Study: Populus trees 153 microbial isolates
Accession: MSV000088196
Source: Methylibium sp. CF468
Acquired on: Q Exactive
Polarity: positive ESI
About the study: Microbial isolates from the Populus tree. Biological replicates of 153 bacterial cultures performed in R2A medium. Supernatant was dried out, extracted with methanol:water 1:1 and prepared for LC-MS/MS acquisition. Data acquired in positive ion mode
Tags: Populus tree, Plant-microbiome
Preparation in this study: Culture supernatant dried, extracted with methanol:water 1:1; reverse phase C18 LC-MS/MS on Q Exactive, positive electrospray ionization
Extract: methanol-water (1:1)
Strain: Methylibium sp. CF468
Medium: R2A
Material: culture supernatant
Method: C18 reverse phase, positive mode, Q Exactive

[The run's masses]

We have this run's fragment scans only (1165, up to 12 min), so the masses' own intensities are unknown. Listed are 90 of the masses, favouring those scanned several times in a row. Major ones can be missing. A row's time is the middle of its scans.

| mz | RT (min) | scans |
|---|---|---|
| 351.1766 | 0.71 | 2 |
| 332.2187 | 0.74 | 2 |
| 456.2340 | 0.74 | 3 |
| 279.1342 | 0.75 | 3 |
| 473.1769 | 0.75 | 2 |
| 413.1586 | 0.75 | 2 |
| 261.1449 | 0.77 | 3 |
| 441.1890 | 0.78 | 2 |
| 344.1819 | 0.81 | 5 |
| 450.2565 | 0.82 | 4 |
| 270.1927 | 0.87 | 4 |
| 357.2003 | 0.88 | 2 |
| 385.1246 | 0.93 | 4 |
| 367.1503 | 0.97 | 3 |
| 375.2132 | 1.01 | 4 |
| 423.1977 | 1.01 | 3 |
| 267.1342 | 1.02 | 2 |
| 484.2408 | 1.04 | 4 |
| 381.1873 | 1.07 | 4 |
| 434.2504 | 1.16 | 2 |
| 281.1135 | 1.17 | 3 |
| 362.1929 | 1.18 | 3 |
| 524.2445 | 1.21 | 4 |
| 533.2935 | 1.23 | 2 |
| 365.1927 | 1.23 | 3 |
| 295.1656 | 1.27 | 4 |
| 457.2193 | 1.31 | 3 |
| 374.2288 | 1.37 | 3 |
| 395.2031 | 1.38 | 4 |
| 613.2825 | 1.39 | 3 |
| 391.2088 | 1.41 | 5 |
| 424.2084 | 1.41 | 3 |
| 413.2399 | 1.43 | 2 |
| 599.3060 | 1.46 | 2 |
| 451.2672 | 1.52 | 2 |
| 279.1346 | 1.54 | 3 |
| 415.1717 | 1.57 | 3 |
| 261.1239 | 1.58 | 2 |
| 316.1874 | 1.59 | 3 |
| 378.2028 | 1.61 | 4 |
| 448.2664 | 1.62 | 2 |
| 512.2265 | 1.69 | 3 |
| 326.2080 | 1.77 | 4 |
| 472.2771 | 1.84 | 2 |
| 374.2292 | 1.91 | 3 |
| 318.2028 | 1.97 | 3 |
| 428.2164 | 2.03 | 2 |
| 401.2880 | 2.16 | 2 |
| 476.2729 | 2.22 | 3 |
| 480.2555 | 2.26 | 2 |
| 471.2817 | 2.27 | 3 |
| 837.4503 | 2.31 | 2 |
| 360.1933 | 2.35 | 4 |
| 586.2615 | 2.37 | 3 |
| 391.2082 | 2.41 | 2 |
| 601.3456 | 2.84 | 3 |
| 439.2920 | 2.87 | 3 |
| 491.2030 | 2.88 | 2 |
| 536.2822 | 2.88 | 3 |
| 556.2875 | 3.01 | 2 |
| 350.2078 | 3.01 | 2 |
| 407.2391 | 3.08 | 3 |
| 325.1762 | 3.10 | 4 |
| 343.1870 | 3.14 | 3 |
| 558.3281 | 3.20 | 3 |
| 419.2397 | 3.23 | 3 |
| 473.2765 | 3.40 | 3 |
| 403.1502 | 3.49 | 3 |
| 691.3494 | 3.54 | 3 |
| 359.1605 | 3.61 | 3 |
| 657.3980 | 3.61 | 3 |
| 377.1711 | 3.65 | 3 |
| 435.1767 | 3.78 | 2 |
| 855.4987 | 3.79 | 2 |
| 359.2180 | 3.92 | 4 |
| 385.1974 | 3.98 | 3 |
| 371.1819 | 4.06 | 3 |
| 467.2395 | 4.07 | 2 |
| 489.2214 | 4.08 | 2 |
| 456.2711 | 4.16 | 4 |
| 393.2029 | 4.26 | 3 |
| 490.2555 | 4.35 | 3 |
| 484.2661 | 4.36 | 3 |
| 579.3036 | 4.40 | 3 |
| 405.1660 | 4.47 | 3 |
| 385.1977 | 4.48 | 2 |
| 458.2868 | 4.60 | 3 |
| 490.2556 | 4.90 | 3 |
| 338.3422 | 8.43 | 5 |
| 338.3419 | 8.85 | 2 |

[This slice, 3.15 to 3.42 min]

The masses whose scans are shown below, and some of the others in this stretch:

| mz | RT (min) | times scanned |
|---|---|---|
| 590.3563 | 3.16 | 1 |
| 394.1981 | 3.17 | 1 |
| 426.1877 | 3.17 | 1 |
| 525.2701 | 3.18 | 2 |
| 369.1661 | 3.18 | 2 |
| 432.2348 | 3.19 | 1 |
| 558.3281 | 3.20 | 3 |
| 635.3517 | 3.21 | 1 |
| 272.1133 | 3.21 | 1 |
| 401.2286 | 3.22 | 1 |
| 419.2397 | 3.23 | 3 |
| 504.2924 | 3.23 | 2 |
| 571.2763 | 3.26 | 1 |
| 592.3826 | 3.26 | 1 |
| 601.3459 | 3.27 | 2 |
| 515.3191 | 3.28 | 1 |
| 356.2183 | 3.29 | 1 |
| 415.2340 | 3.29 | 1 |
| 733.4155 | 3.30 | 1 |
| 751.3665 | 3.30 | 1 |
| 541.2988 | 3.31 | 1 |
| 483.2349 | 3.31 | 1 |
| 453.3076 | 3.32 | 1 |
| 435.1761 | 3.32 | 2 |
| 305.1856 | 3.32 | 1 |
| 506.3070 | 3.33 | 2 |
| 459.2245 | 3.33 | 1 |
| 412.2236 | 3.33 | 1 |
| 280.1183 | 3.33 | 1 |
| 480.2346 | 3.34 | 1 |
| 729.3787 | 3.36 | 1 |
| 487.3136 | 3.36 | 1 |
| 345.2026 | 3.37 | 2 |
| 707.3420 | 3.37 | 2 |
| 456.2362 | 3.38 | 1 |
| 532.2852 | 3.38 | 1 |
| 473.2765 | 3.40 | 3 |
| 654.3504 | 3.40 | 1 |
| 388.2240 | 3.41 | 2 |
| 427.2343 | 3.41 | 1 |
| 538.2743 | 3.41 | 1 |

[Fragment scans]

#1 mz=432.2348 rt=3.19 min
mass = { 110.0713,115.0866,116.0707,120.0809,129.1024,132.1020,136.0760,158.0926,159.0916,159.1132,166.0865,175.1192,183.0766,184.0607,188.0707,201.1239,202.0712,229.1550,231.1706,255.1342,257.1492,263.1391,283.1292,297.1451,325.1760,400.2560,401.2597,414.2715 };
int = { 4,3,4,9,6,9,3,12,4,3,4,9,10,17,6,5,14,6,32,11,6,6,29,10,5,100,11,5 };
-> Fragment formulas: 283.1292 C13H19N2O5+, 231.1706 C11H23N2O3+, 184.0607 C8H10NO4+. C19H34N3O8+; most likely C19H33N3O8 as [M+H]+. No structure assigned. Confidence 0.79.

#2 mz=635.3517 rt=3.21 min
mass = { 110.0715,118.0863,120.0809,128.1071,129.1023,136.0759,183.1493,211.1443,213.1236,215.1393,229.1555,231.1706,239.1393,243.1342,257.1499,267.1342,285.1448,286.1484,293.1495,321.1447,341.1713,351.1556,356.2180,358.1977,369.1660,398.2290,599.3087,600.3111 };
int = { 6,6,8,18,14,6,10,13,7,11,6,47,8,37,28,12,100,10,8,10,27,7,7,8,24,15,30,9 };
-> Low-mass fragments fit 128.1071 C7H14NO+, 118.0863 C5H12NO2+, 110.0715 C5H8N3+.

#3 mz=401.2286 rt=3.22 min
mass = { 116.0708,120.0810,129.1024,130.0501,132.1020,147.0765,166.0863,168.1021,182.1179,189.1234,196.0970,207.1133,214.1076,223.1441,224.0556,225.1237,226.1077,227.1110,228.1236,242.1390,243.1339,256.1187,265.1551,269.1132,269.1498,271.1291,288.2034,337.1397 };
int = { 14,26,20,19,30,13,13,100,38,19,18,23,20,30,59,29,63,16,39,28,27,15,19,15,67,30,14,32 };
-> Fragment formulas: 269.1498 C13H21N2O4+, 226.1077 C11H16NO4+, 168.1021 C9H14NO2+. Tentative composition C19H33N2O7+. Confidence 0.72.

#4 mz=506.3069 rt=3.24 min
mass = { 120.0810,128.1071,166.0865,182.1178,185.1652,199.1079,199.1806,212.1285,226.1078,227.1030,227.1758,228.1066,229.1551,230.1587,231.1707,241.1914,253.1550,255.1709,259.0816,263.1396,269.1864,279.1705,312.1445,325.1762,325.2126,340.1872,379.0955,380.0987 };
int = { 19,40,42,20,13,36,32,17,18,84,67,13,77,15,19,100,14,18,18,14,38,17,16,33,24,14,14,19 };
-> Tentative composition C23H44N3O9+. A better scan would help confirm this. Confidence 0.77.

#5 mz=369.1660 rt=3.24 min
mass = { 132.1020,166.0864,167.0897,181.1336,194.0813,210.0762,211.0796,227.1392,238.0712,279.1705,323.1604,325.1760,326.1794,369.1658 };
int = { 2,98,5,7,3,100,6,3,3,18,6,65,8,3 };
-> Precursor loses CO2 to 325.1760, C8H13NO5 to 166.0864. Fragments: 325.1760 C16H25N2O5+, 323.1604 C16H23N2O5+, 279.1705 C15H23N2O3+, 210.0762 C10H12NO4+, 181.1336 C10H17N2O+, 166.0864 C9H12NO2+. C17H25N2O7+; most likely C17H24N2O7 as [M+H]+. No structure assigned. Confidence 0.88. Likely class: Carboxylic acids and derivatives.

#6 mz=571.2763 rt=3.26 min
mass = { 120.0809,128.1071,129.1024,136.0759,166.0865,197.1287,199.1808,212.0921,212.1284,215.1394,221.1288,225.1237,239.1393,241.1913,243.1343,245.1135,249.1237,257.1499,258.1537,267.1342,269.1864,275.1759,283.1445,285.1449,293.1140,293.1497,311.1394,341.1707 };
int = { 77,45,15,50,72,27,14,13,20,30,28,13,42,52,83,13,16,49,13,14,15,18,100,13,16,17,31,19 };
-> C29H39N4O8+; most likely C29H38N4O8 as [M+H]+. No structure assigned. Confidence 0.87. Likely class: Polypeptides. A better scan would help confirm this.
Ranked candidates for C29H38N4O8 [M+H]+:
  CC(C)CC(NC(=O)C(CCC(=O)O)NC(=O)C(Cc1ccc(O)cc1)NC(=O)C(N)Cc1ccccc1)C(=O)O (in silico): 6%
  CCC(C)C(NC(=O)C(CCC(=O)O)NC(=O)C(Cc1ccc(O)cc1)NC(=O)C(N)Cc1ccccc1)C(=O)O (in silico): 5%
  none of these: 89%

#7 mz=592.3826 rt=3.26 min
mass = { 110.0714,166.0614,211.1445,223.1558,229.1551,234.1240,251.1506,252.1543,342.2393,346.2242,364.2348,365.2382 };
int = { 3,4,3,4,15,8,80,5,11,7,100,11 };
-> Peaks explained: 364.2348 C18H30N5O3+, 251.1506 C12H19N4O2+. [M+H]+ of C29H49N7O6; a weak lead is CCC(C)C(NC(=O)C1CCCN1C(=O)C(Cc1cnc[nH]1)NC(=O)C(CC(C)C)NC(=O)C(N)CC(C)C)C(=O)O or something close to it. Confidence 0.52. Likely class: Polypeptides.

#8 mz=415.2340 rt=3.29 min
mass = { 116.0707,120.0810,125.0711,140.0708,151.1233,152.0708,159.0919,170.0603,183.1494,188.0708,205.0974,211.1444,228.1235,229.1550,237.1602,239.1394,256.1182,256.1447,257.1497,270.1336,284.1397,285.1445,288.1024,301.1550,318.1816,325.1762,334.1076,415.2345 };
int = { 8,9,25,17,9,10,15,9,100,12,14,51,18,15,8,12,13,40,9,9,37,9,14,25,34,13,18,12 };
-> Peaks explained: 211.1444 C11H19N2O2+, 183.1494 C10H19N2O+. [M+H]+ of C22H30N4O4; a weak lead is CC(C)CC(NC(=O)C1CCCN1)C(=O)NC(Cc1c[nH]c2ccccc12)C(=O)O or something close to it. Confidence 0.50.

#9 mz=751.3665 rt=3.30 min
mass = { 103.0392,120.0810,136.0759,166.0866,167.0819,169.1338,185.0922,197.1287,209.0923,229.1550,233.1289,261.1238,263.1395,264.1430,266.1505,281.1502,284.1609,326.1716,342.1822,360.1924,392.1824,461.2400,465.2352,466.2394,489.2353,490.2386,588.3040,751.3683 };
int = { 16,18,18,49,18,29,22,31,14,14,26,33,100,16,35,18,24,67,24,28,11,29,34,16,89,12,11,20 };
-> Fragments: 489.2353 C24H33N4O7+, 326.1716 C15H24N3O5+, 263.1395 C14H19N2O3+, 166.0866 C9H12NO2+. [M+H]+ of C38H50N6O10; a weak lead is CC(C)C(NC(=O)C1CCCN1C(=O)C(N)Cc1ccc(O)cc1)C(=O)NC(CCC(=O)O)C(=O)N1CCCC1C(=O)NC(Cc1ccccc1)C(=O)O or something close to it. Confidence 0.51.
Ranked candidates for C38H50N6O10 [M+H]+:
  CC(C)C(NC(=O)C1CCCN1C(=O)C(N)Cc1ccc(O)cc1)C(=O)NC(CCC(=O)O)C(=O)N1CCCC1C(=O)NC(Cc1ccccc1)C(=O)O: 22%
  CC(C)C(NC(=O)C(N)Cc1ccc(O)cc1)C(=O)N1CCCC1C(=O)NC(CCC(=O)O)C(=O)N1CCCC1C(=O)NC(Cc1ccccc1)C(=O)O: 5%
  none of these: 73%

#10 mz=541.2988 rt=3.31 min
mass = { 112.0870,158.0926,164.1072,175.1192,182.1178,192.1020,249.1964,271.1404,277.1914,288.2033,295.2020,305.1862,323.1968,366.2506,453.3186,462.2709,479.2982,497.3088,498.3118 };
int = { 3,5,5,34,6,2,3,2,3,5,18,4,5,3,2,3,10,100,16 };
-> Precursor loses CO2 to 497.3088.

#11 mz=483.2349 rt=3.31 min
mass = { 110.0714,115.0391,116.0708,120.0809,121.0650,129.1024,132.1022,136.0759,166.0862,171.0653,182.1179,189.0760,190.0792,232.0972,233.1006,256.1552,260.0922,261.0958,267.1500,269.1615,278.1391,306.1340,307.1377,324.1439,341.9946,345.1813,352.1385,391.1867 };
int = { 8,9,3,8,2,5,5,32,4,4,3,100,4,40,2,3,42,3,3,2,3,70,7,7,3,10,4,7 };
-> Fragment formulas: 306.1340 C16H20NO5+, 260.0922 C14H14NO4+, 189.0760 C8H13O5+. C23H35N2O9+; most likely C23H34N2O9 as [M+H]+. No structure assigned. Confidence 0.86.

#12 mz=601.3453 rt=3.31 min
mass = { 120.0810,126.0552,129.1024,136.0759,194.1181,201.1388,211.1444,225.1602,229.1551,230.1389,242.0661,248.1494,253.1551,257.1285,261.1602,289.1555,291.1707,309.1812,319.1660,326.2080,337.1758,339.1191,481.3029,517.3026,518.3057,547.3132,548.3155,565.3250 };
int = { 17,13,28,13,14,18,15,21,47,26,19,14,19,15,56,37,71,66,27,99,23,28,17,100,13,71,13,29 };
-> Precursor loses 2 H2O to 565.3250, 3 H2O to 547.3132. Tentative composition C28H49N4O10+. A better scan would help confirm this. Confidence 0.74.

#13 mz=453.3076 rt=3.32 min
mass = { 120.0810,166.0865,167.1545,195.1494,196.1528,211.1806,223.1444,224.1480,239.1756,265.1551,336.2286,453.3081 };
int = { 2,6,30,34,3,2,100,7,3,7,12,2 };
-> Fragment formulas: 336.2286 C18H30N3O3+, 223.1444 C12H19N2O2+, 195.1494 C11H19N2O+, 167.1545 C10H19N2+. C23H41N4O5+; most likely C23H40N4O5 as [M+H]+. No structure assigned. Confidence 0.73.

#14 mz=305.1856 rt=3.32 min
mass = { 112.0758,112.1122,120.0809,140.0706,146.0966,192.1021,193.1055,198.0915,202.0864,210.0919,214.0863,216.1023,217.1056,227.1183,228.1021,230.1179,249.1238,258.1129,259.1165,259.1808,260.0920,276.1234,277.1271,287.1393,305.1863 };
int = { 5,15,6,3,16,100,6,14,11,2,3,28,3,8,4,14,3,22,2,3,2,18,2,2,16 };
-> C17H25N2O3+; most likely C17H24N2O3 as [M+H]+. No structure assigned. Confidence 0.81. Likely class: Carboxylic acids and derivatives. A better scan would help confirm this.

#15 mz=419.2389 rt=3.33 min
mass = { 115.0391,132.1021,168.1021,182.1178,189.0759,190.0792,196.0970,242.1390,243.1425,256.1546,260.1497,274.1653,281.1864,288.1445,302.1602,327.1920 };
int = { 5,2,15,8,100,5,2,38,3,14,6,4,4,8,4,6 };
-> Assigned product ions: 242.1390 C12H20NO4+, 189.0759 C8H13O5+. Tentative composition C19H35N2O8+. Confidence 0.65.

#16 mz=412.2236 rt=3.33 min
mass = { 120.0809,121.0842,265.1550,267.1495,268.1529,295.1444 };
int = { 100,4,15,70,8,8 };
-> Peaks explained: 295.1444 C18H19N2O2+, 267.1495 C17H19N2O+, 265.1550 C14H21N2O3+. [M+H]+ of C23H29N3O4; probably Phe-Phe-Val, CC(C)C(NC(=O)C(Cc1ccccc1)NC(=O)C(N)Cc1ccccc1)C(=O)O or a near isomer. Confidence 0.73. Likely class: Carboxylic acids and derivatives.

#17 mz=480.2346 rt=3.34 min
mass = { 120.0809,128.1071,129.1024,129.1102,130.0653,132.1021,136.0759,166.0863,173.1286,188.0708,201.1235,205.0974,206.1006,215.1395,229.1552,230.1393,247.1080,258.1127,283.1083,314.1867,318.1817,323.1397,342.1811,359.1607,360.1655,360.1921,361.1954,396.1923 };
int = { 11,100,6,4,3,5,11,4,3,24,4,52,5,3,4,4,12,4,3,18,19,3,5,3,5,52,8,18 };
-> Precursor loses C6H10O5 to 318.1817. Assigned product ions: 205.0974 C11H13N2O2+, 128.1071 C7H14NO+. C23H34N3O8+; most likely C23H33N3O8 as [M+H]+. No structure assigned. Confidence 0.86.

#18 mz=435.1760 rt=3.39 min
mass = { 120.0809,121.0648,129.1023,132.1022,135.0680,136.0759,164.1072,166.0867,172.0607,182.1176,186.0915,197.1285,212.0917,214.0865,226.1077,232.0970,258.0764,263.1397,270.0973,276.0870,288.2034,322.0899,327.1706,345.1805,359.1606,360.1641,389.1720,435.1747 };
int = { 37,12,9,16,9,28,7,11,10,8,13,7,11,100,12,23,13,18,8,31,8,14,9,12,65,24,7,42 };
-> Precursor loses C8H13NO5 to 232.0970. C21H27N2O8+; most likely C21H26N2O8 as [M+H]+. No structure assigned. A better scan would help confirm this. Confidence 0.78.

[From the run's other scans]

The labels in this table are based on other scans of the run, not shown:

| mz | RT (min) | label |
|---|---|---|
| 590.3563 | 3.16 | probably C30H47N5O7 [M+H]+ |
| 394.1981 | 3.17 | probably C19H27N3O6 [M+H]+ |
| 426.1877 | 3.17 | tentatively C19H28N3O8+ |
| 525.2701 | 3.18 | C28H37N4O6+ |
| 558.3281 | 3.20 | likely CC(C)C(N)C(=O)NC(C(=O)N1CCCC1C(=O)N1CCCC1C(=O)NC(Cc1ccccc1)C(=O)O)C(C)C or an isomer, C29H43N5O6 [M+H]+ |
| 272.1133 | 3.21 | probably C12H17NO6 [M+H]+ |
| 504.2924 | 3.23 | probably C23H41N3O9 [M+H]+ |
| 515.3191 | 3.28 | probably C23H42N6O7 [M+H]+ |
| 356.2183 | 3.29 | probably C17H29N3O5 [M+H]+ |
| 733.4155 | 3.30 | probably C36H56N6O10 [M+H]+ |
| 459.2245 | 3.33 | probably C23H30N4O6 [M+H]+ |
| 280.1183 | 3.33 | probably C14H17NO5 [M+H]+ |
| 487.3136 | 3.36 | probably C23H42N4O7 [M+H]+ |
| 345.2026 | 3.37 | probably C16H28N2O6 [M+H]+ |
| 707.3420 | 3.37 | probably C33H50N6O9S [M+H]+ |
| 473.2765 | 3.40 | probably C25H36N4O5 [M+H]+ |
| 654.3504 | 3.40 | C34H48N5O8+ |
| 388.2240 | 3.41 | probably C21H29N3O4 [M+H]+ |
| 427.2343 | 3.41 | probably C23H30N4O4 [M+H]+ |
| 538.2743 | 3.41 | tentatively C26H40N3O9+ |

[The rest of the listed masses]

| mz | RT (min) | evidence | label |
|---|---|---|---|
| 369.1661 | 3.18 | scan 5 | probably C17H24N2O7 [M+H]+ |
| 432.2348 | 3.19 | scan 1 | probably C19H33N3O8 [M+H]+ |
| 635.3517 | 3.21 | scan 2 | unknown |
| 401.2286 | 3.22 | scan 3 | tentatively C19H33N2O7+ |
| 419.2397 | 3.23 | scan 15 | tentatively C19H35N2O8+ |
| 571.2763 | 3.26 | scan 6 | probably C29H38N4O8 [M+H]+ |
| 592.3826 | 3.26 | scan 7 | tentatively CCC(C)C(NC(=O)C1CCCN1C(=O)C(Cc1cnc[nH]1)NC(=O)C(CC(C)C)NC(=O)C(N)CC(C)C)C(=O)O or an isomer, C29H49N7O6 [M+H]+ |
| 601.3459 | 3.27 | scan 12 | tentatively C28H49N4O10+ |
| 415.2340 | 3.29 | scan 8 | tentatively CC(C)CC(NC(=O)C1CCCN1)C(=O)NC(Cc1c[nH]c2ccccc12)C(=O)O or an isomer, C22H30N4O4 [M+H]+ |
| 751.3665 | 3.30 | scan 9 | tentatively CC(C)C(NC(=O)C1CCCN1C(=O)C(N)Cc1ccc(O)cc1)C(=O)NC(CCC(=O)O)C(=O)N1CCCC1C(=O)NC(Cc1ccccc1)C(=O)O or an isomer, C38H50N6O10 [M+H]+ |
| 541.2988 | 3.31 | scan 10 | unknown |
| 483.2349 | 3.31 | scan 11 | probably C23H34N2O9 [M+H]+ |
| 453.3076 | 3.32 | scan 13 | probably C23H40N4O5 [M+H]+ |
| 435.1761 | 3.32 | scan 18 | probably C21H26N2O8 [M+H]+ |
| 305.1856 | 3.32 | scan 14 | probably C17H24N2O3 [M+H]+ |
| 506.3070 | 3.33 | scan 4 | tentatively C23H44N3O9+ |
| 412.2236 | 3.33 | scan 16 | likely Phe-Phe-Val or an isomer, C23H29N3O4 [M+H]+ |
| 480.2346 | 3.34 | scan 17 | probably C23H33N3O8 [M+H]+ |
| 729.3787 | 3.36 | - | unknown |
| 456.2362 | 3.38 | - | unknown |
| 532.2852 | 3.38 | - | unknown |